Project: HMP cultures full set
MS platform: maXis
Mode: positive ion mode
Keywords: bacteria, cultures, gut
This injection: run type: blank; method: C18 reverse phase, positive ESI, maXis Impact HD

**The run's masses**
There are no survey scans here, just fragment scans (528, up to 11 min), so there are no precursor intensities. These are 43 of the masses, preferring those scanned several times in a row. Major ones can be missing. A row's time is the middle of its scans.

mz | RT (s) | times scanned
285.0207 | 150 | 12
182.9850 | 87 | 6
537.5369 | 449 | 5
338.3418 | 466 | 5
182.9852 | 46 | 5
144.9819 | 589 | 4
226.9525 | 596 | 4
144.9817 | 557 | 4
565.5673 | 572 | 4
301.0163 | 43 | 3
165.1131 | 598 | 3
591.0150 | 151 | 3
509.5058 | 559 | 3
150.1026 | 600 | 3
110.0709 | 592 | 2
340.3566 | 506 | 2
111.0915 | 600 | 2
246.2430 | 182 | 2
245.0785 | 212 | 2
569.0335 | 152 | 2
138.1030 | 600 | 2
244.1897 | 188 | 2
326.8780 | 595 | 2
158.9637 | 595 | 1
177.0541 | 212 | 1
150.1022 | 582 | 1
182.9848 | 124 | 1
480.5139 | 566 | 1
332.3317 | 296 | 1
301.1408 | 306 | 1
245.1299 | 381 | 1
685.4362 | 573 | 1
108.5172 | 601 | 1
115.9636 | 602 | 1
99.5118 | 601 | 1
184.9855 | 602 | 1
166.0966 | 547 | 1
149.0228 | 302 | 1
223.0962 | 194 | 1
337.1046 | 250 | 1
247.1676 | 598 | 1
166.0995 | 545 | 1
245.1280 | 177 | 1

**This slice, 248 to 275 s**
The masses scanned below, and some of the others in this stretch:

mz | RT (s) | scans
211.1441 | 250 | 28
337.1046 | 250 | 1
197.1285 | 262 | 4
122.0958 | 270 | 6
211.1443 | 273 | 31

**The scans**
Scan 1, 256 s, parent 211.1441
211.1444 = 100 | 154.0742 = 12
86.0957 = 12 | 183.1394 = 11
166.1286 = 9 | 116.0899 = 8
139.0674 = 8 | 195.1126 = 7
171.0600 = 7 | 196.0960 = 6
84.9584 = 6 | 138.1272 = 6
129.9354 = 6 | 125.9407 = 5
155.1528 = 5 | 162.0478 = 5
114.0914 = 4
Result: Tentatively Cyclo(proline-leucine), CC(C)CC1NC(=O)C2CCCN2C1=O or a related isomer (C11H18N2O2, [M+H]+).

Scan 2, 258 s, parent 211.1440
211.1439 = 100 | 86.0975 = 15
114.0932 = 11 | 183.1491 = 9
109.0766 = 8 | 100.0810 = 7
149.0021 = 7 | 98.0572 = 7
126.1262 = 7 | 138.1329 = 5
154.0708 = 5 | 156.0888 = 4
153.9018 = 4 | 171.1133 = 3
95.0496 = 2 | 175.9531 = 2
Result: Ion formula C11H19N2O2+; adduct and structure open.

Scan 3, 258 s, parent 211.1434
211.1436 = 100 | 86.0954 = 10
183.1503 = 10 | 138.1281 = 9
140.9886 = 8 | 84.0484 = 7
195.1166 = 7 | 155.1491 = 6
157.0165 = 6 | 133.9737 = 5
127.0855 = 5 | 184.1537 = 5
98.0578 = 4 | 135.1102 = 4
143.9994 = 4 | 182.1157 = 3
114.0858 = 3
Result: Tentatively Cyclo(proline-leucine), CC(C)CC1NC(=O)C2CCCN2C1=O or a related isomer (C11H18N2O2, [M+H]+).

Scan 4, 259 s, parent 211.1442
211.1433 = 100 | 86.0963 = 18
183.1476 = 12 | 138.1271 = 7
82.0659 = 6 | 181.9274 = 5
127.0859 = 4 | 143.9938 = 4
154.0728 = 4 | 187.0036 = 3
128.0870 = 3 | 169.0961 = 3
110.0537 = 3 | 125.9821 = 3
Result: Ion C11H19N2O2+, likely [M+H]+ of C11H18N2O2; structure open. Estimated probability 0.77.
Peaks:
  211.1433 = C11H19N2O2+ precursor
  183.1476 = C10H19N2O+
  169.0961 = C8H13N2O2+
  154.0728 = C7H10N2O2+•
  138.1271 = C9H16N+
  127.0859 = C6H11N2O+
  86.0963 = C5H12N+
  82.0659 = C5H8N+
Structure candidates for C11H18N2O2 [M+H]+, most likely first:
  Cyclo(proline-leucine), CC(C)CC1NC(=O)C2CCCN2C1=O, p=30%
  not listed, p=70%

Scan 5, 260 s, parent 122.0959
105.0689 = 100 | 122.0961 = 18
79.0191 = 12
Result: Tentative composition C8H12N+. A better scan would help confirm this. Estimated probability 0.85.
Peaks:
  122.0961 = C8H12N+ precursor
  105.0689 = C8H9+

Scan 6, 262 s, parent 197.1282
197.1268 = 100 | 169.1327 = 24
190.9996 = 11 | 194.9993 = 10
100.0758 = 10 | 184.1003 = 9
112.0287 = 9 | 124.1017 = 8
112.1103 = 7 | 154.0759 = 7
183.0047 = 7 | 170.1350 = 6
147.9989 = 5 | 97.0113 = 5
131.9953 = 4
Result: Tentative composition C10H17N2O2+.

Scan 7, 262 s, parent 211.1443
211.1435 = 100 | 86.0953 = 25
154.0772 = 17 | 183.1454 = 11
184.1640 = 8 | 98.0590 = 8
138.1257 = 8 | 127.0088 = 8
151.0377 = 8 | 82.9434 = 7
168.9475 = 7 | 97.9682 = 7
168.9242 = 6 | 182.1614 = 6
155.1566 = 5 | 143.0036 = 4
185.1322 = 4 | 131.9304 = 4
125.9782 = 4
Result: Tentatively Cyclo(proline-leucine), CC(C)CC1NC(=O)C2CCCN2C1=O or a related isomer (C11H18N2O2, [M+H]+).

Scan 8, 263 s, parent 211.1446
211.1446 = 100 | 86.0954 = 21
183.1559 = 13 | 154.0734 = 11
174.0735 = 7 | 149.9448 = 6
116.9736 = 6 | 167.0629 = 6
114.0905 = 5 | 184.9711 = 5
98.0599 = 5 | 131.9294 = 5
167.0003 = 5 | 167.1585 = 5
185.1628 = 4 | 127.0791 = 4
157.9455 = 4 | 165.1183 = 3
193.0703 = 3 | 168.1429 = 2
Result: Tentative composition C11H19N2O2+.

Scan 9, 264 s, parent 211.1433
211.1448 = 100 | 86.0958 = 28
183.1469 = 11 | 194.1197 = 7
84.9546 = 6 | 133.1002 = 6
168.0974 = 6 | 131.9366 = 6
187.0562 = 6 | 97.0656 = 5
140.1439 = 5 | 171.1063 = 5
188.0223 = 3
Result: Tentative composition C11H19N2O2+.

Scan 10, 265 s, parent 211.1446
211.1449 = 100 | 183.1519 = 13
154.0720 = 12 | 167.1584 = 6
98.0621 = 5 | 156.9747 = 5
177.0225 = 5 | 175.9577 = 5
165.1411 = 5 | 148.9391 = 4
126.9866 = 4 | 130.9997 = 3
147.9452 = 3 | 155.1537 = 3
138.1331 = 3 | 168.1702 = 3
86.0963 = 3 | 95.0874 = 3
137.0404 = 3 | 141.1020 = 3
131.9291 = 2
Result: Tentative composition C11H19N2O2+.

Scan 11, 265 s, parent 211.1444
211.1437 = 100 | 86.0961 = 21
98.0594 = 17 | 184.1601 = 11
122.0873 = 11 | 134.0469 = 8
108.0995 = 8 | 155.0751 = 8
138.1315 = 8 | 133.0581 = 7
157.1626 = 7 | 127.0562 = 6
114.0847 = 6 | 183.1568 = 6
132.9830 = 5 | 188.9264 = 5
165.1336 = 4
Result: Ion C11H19N2O2+, likely [M+H]+ of C11H18N2O2; structure open.

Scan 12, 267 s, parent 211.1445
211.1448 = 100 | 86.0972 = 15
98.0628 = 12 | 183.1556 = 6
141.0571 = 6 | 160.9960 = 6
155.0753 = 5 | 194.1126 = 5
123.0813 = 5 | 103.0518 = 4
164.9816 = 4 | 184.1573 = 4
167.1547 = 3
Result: Ion C11H19N2O2+, likely [M+H]+ of C11H18N2O2; structure open.

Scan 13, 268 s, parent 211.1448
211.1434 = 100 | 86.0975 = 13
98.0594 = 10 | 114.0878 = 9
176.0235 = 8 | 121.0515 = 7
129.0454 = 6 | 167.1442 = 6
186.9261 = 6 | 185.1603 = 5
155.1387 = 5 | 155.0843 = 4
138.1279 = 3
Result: Tentative composition C11H19N2O2+.

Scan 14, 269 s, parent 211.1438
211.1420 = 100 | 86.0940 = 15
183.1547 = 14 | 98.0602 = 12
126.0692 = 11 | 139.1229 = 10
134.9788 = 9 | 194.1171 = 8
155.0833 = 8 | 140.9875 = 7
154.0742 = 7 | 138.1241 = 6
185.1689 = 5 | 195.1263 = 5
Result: Ion C11H19N2O2+, likely [M+H]+ of C11H18N2O2; structure open.

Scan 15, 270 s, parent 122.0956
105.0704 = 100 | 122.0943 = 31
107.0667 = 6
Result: Ion formula C8H12N+; adduct and structure open. Estimated probability 0.94. Likely class: Benzene and substituted derivatives. A better scan would help confirm this.
Peaks:
  105.0704 = C8H9+

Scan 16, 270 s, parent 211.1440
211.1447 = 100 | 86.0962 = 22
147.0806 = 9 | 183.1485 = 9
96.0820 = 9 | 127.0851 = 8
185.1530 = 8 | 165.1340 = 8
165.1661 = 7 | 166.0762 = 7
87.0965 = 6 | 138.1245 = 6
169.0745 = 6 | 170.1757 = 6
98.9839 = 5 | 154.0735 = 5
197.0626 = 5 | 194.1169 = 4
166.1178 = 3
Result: Ion C11H19N2O2+, likely [M+H]+ of C11H18N2O2; structure open.

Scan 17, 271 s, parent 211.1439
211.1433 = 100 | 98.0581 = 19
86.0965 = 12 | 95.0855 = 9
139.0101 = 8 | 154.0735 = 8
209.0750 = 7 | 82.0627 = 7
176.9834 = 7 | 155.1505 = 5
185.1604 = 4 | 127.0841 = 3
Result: Ion C11H19N2O2+, likely [M+H]+ of C11H18N2O2; structure open.

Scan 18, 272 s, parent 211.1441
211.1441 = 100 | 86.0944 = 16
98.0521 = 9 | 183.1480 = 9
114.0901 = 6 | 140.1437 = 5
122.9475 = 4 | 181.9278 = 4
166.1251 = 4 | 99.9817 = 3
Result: Ion C11H19N2O2+, likely [M+H]+ of C11H18N2O2; structure open.

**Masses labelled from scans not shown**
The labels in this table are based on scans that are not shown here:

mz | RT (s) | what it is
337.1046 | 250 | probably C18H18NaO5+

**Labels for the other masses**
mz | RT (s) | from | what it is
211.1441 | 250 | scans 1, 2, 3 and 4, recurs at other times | tentatively Cyclo(proline-leucine) or an isomer, C11H18N2O2 [M+H]+ (perhaps background, or a peak's tail)
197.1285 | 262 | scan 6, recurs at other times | tentatively C10H17N2O2+ (perhaps background, or a peak's tail)
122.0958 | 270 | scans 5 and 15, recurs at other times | tentatively C8H12N+ (perhaps background, or a peak's tail)
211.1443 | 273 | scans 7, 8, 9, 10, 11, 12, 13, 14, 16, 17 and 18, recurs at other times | tentatively Cyclo(proline-leucine) or an isomer, C11H18N2O2 [M+H]+ (perhaps background, or a peak's tail)